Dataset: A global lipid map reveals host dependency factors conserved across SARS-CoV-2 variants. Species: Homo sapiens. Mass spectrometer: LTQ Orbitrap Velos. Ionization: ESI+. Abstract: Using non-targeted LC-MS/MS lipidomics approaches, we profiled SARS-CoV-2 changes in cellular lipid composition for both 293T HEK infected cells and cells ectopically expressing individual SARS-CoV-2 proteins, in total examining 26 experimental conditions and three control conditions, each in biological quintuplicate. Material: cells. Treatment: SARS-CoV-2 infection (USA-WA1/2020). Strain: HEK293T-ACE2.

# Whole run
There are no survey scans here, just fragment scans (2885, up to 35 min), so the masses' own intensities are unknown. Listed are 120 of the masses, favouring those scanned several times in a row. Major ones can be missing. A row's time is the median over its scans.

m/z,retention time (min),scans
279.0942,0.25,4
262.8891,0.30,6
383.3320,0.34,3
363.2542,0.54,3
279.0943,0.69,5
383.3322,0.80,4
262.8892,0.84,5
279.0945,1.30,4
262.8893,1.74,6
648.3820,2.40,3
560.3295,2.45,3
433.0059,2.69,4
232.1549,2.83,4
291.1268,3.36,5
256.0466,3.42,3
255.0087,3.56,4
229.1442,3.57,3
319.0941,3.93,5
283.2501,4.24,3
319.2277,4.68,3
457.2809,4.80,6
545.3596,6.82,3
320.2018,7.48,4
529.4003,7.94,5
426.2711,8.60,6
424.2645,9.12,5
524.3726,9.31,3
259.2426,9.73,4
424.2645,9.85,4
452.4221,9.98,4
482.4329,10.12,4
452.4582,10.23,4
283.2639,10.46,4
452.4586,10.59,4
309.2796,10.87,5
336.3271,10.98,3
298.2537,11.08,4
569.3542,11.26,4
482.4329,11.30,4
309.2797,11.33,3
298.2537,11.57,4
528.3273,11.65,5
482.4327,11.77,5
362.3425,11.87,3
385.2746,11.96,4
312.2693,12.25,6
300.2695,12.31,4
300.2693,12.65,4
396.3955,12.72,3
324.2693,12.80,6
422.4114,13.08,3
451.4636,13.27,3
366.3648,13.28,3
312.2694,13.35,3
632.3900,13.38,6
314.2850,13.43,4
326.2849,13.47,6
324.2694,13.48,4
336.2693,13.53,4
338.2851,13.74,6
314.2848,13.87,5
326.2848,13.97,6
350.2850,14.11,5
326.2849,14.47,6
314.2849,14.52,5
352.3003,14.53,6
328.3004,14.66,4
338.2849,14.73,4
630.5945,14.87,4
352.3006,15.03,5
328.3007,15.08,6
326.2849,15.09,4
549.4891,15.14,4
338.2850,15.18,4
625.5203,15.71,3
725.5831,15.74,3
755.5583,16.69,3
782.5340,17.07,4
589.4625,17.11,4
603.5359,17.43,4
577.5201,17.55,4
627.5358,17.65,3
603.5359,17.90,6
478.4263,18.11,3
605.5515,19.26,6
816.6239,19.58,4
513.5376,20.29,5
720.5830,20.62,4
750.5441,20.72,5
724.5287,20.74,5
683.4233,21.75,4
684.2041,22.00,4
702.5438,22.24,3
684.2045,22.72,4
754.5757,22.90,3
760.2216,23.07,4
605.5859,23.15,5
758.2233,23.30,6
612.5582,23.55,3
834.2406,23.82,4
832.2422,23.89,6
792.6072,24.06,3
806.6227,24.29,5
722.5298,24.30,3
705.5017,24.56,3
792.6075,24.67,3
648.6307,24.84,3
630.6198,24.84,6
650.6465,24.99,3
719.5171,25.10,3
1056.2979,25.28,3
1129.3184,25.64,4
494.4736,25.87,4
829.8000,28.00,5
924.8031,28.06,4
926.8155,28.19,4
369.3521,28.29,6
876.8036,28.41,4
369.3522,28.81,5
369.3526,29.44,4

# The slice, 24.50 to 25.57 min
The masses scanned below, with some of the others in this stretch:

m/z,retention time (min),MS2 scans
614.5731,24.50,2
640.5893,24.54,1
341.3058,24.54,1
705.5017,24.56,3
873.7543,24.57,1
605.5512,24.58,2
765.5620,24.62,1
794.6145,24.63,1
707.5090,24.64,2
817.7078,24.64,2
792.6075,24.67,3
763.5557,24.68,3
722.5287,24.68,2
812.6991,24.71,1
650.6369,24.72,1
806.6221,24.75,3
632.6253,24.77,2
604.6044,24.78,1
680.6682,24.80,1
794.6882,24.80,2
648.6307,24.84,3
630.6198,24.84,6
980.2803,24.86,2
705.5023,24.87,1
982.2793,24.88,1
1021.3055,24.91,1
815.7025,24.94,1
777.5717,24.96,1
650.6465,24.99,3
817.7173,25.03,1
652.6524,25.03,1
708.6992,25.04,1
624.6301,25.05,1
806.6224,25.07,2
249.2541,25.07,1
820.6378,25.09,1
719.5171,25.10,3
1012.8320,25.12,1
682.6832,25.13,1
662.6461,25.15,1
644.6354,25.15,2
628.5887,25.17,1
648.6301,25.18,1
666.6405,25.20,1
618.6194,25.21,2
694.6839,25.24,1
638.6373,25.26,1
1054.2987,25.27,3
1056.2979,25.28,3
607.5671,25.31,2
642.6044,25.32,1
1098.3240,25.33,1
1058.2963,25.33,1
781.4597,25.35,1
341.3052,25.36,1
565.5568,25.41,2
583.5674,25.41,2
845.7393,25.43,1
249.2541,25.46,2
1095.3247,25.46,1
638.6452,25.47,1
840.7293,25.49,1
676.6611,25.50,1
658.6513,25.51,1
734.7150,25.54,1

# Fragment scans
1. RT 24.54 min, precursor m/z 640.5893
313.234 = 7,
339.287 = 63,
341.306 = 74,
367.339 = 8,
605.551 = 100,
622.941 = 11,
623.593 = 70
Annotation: Ion C39H78NO5+, likely [M+NH4]+ of C39H74O5; structure open. Likely class: Glycerolipids. This scan alone may not settle the call.
Fragment ions:
m/z 341.306 C21H41O3+
m/z 605.551 C39H73O4+ (H2O + NH3 lost)

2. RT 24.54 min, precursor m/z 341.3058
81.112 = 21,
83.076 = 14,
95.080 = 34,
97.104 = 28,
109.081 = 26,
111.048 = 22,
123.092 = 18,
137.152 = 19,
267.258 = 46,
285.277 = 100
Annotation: The ion is C21H41O3+. This scan alone may not settle the call. Much of the strong signal is not assigned to this ion.

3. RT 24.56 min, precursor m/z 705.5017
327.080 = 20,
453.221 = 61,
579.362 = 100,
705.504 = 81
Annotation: Best ion formula, uncertain: C45H70O4P+. This scan alone may not settle the call.
Fragment ions:
m/z 327.080 C18H16O4P+
m/z 453.221 C27H34O4P+
m/z 579.362 C36H52O4P+
m/z 705.504 C45H70O4P+ precursor
Structure candidates for C45H69O4P [M+H]+, most likely first:
tris(2-nonylphenyl) phosphate, CCCCCCCCCc1ccccc1OP(=O)(Oc1ccccc1CCCCCCCCC)Oc1ccccc1CCCCCCCCC 0.25
tris(4-nonylphenyl) phosphate, CCCCCCCCCc1ccc(OP(=O)(Oc2ccc(CCCCCCCCC)cc2)Oc2ccc(CCCCCCCCC)cc2)cc1 0.03
other 0.72

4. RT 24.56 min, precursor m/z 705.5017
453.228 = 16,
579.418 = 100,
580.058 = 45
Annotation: Best ion formula, uncertain: C45H70O4P+. This scan alone may not settle the call. Much of the strong signal is not assigned to this ion.

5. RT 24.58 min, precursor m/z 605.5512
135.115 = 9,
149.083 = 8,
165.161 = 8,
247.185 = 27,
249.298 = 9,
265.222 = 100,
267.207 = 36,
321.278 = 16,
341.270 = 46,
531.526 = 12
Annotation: Best ion formula, uncertain: C39H73O4+. Much of the strong signal is not assigned to this ion.

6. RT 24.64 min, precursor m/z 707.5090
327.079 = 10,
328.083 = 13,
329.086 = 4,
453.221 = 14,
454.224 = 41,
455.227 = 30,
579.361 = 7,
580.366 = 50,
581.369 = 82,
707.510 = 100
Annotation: Best ion formula, uncertain: C45H70O4P+. What was isolated is the M+2 isotope of that ion.

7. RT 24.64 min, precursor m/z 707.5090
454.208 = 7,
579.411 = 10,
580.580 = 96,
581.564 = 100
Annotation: Best ion formula, uncertain: C45H70O4P+. What was isolated is the M+2 isotope of that ion.

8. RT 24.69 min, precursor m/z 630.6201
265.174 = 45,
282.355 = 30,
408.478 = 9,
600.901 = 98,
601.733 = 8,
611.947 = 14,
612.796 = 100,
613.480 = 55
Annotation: The ion is C42H80NO2+. This scan alone may not settle the call. Much of the strong signal is not assigned to this ion.

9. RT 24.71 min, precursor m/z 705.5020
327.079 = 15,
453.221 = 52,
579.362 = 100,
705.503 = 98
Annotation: Best ion formula, uncertain: C45H70O4P+. This scan alone may not settle the call.
Fragment ions:
m/z 327.079 C18H16O4P+
m/z 453.221 C27H34O4P+
m/z 579.362 C36H52O4P+
m/z 705.503 C45H70O4P+ precursor
Structure candidates for C45H69O4P [M+H]+, most likely first:
tris(2-nonylphenyl) phosphate, CCCCCCCCCc1ccccc1OP(=O)(Oc1ccccc1CCCCCCCCC)Oc1ccccc1CCCCCCCCC 0.25
tris(4-nonylphenyl) phosphate, CCCCCCCCCc1ccc(OP(=O)(Oc2ccc(CCCCCCCCC)cc2)Oc2ccc(CCCCCCCCC)cc2)cc1 0.03
other 0.72

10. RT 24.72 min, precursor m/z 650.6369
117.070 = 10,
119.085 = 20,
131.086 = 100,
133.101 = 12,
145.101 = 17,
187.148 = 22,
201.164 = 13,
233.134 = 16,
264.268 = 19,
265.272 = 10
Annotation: The ion is C42H82NO3+. What was isolated is the M+2 isotope of that ion.

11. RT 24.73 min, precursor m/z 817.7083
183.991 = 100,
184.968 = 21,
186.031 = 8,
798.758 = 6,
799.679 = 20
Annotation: Best ion formula, uncertain: C47H96N2O6P+. What was isolated is the M+2 isotope of that ion.

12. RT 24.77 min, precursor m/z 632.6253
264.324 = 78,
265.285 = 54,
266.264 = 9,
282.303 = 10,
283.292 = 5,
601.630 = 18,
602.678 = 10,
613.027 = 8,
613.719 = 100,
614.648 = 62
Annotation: Best ion formula, uncertain: C42H80NO2+. What was isolated is the M+2 isotope of that ion.

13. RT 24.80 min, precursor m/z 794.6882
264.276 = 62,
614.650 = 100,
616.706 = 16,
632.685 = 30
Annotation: The ion is C48H92NO7+. This scan alone may not settle the call.

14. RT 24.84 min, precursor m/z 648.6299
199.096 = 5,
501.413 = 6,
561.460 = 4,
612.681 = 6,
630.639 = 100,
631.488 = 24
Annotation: The ion is C42H82NO3+. This scan alone may not settle the call. Much of the strong signal is not assigned to this ion.

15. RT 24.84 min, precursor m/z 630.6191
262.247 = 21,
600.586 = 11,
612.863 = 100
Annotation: Best ion formula, uncertain: C42H80NO2+. Much of the strong signal is not assigned to this ion.

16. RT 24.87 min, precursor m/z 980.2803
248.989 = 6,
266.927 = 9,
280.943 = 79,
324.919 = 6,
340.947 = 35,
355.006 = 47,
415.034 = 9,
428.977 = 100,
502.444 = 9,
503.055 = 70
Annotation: Reads as siloxane background ion. This scan alone may not settle the call.

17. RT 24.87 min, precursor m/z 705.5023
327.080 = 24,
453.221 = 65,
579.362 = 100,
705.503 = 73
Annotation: Best ion formula, uncertain: C45H70O4P+. This scan alone may not settle the call.
Fragment ions:
m/z 327.080 C18H16O4P+
m/z 453.221 C27H34O4P+
m/z 579.362 C36H52O4P+
m/z 705.503 C45H70O4P+ precursor
Structure candidates for C45H69O4P [M+H]+, most likely first:
tris(2-nonylphenyl) phosphate, CCCCCCCCCc1ccccc1OP(=O)(Oc1ccccc1CCCCCCCCC)Oc1ccccc1CCCCCCCCC 0.25
tris(4-nonylphenyl) phosphate, CCCCCCCCCc1ccc(OP(=O)(Oc2ccc(CCCCCCCCC)cc2)Oc2ccc(CCCCCCCCC)cc2)cc1 0.03
other 0.72

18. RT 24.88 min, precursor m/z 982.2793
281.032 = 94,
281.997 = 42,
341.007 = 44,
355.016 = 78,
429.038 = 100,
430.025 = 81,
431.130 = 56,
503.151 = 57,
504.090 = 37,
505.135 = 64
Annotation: Reads as siloxane background ion. This scan alone may not settle the call.

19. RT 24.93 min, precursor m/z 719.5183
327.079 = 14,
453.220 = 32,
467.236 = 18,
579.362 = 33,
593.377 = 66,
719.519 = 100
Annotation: Best ion formula, uncertain: C46H72O4P+. This scan alone may not settle the call.
Fragment ions:
m/z 327.079 C18H16O4P+
m/z 453.220 C27H34O4P+
m/z 467.236 C28H36O4P+
m/z 579.362 C36H52O4P+
m/z 593.377 C37H54O4P+
m/z 719.519 C46H72O4P+ precursor

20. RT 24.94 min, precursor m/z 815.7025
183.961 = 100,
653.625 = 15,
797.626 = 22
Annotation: The ion is C47H96N2O6P+. This scan alone may not settle the call. Much of the strong signal is not assigned to this ion.

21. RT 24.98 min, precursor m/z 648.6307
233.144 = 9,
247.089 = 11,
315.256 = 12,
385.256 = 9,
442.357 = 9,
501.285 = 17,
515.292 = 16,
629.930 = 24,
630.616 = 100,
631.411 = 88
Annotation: Best ion formula, uncertain: C42H82NO3+.

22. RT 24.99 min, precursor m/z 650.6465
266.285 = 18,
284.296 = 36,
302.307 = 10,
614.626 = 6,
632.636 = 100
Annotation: A weak lead: Cer 42:1;O2, C42H83NO3, [M+H]+.
Fragment ions:
m/z 266.285 C18H36N+
m/z 284.296 C18H38NO+
m/z 302.307 C18H40NO2+
m/z 614.626 C42H80NO+ (2 H2O lost)
m/z 632.636 C42H82NO2+ (H2O lost)

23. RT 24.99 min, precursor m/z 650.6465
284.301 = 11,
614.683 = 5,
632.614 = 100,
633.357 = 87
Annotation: The ion is C42H84NO3+. Likely class: Sphingolipids. This scan alone may not settle the call.

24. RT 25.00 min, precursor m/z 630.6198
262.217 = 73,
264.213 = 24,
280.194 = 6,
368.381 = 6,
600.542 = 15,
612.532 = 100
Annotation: Reads as inorganic or metal-containing ion. This scan alone may not settle the call.

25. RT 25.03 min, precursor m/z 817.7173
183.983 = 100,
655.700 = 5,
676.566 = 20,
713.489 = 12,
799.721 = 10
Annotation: Best ion formula, uncertain: C47H98N2O6P+. This scan alone may not settle the call. Much of the strong signal is not assigned to this ion.

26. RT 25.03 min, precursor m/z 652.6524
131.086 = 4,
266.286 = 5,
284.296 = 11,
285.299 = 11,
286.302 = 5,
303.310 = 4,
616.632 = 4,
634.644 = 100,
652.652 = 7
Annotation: The ion is C42H84NO3+. What was isolated is the M+2 isotope of that ion.

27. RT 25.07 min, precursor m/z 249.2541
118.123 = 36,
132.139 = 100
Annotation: Fragments with one fitting formula: 132.139 C7H18NO+, 118.123 C6H16NO+. Formula: undetermined. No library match.

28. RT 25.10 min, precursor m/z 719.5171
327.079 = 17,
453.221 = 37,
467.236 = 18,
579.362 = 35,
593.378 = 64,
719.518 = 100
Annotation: Ion C46H72O4P+, likely [M+H]+ of C46H71O4P; structure open.
Fragment ions:
m/z 327.079 C18H16O4P+
m/z 453.221 C27H34O4P+
m/z 467.236 C28H36O4P+
m/z 579.362 C36H52O4P+
m/z 593.378 C37H54O4P+
m/z 719.518 C46H72O4P+ precursor

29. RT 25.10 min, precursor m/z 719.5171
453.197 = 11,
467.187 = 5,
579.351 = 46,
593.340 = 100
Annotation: Best ion formula, uncertain: C46H72O4P+. This scan alone may not settle the call. Much of the strong signal is not assigned to this ion.

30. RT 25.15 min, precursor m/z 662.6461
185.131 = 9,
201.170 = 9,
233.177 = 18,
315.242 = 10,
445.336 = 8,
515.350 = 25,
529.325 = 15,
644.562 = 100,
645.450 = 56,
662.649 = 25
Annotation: Best ion formula, uncertain: C43H84NO3+. This scan alone may not settle the call. Much of the strong signal is not assigned to this ion.

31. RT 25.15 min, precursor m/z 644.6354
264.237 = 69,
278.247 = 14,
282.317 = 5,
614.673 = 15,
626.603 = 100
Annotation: Ion C43H82NO2+, likely [M+H-H2O]+ of C43H83NO3; structure open. Likely class: Sphingolipids. This scan alone may not settle the call.
Fragment ions:
m/z 282.317 C19H40N+
m/z 626.603 C43H78O2+•

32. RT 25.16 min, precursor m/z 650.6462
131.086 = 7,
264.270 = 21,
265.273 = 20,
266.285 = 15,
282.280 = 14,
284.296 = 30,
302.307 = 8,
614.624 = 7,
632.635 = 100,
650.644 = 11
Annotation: A weak lead: Cer 42:1;O2, C42H83NO3, [M+H]+.
Fragment ions:
m/z 131.086 C10H11+
m/z 264.270 C18H34N+
m/z 266.285 C18H36N+
m/z 282.280 C18H36NO+
m/z 284.296 C18H38NO+
m/z 302.307 C18H40NO2+
m/z 614.624 C42H80NO+ (2 H2O lost)
m/z 632.635 C42H82NO2+ (H2O lost)
m/z 650.644 C42H84NO3+ precursor

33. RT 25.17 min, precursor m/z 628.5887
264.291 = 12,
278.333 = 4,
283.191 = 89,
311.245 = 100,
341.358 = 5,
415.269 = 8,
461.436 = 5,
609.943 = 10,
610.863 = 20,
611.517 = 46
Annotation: Best ion formula, uncertain: C38H78NO5+.

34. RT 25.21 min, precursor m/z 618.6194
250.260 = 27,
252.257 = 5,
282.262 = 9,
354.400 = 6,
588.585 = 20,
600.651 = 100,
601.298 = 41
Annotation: Best ion formula, uncertain: C41H80NO2+. Much of the strong signal is not assigned to this ion.

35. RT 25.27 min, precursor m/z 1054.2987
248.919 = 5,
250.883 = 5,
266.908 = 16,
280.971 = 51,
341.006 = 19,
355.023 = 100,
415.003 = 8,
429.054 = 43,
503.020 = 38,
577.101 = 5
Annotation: Reads as siloxane background ion. This scan alone may not settle the call.

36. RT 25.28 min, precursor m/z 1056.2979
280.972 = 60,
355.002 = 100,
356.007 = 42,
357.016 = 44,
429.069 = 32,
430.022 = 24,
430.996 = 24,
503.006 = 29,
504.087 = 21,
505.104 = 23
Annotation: Reads as siloxane background ion. This scan alone may not settle the call.

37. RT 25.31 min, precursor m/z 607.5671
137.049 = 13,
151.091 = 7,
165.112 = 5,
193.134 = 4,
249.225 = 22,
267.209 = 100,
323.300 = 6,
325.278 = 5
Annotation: The ion is C39H75O4+. This scan alone may not settle the call.

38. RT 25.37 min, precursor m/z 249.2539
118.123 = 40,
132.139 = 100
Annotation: Fragments with one fitting formula: 132.139 C7H18NO+, 118.123 C6H16NO+. Formula: undetermined. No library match.

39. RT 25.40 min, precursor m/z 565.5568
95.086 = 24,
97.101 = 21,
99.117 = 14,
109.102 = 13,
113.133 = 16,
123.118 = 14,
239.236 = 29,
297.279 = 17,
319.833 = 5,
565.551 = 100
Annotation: Fragments with one fitting formula: 123.118 C9H15+, 113.133 C8H17+, 109.102 C8H13+, 99.117 C7H15+, 97.101 C7H13+, 95.086 C7H11+. Formula: undetermined. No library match.

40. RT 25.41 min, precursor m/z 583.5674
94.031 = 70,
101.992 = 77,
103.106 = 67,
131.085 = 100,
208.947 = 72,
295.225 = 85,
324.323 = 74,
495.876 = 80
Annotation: Best ion formula, uncertain: C37H75O4+. This scan alone may not settle the call.

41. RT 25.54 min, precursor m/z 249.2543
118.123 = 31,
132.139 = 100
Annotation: Fragments with one fitting formula: 132.139 C7H18NO+, 118.123 C6H16NO+. Formula: undetermined. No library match.

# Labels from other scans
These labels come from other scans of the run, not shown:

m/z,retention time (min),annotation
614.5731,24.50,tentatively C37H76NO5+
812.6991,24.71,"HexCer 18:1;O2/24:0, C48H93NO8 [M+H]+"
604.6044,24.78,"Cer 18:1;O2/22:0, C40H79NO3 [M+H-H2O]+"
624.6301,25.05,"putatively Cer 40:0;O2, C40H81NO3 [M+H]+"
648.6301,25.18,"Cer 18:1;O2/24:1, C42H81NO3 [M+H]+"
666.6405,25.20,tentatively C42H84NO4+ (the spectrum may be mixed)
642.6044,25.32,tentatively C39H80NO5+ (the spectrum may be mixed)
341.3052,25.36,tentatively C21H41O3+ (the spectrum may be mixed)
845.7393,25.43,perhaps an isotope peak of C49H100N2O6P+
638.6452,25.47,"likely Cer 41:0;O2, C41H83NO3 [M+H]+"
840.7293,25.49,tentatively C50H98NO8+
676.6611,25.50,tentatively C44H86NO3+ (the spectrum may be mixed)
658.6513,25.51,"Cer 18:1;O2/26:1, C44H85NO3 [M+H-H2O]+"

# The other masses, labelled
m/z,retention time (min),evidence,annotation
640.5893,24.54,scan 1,probably C39H74O5 [M+NH4]+
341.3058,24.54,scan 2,probably C21H41O3+ (the spectrum may be mixed)
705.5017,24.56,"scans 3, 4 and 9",tentatively C45H70O4P+
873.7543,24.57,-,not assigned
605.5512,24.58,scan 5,tentatively C39H73O4+ (the spectrum may be mixed)
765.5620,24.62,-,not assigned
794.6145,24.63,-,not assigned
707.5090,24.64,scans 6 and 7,perhaps an isotope peak of C45H70O4P+
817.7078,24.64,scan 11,perhaps an isotope peak of C47H96N2O6P+
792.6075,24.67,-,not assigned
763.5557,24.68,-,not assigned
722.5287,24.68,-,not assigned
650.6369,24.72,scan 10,perhaps an isotope peak of C42H82NO3+
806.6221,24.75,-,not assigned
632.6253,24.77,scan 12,perhaps an isotope peak of C42H80NO2+
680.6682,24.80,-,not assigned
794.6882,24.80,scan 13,probably C48H92NO7+
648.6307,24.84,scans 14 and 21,probably C42H82NO3+ (the spectrum may be mixed)
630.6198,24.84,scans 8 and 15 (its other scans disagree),probably C42H80NO2+ (the spectrum may be mixed)
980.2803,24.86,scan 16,probably a siloxane background ion
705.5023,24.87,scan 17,tentatively C45H70O4P+
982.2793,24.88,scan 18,probably a siloxane background ion
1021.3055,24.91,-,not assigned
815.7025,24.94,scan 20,probably C47H96N2O6P+ (the spectrum may be mixed)
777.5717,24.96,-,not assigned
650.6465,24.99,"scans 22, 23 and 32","tentatively Cer 42:1;O2, C42H83NO3 [M+H]+"
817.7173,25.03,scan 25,tentatively C47H98N2O6P+ (the spectrum may be mixed)
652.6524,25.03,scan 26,perhaps an isotope peak of C42H84NO3+
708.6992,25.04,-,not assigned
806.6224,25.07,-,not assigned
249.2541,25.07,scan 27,not assigned
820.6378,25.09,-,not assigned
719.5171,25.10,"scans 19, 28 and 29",probably C46H71O4P [M+H]+
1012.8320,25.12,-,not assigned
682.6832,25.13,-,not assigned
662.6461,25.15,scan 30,tentatively C43H84NO3+ (the spectrum may be mixed)
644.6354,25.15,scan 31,probably C43H83NO3 [M+H-H2O]+
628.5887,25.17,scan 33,tentatively C38H78NO5+
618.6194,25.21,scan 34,tentatively C41H80NO2+ (the spectrum may be mixed)
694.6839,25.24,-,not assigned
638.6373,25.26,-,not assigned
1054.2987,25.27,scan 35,probably a siloxane background ion
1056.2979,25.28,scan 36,probably a siloxane background ion
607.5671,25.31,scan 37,probably C39H75O4+
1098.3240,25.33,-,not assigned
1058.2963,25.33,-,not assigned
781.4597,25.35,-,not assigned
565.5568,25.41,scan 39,not assigned
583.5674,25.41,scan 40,tentatively C37H75O4+
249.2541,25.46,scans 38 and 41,not assigned
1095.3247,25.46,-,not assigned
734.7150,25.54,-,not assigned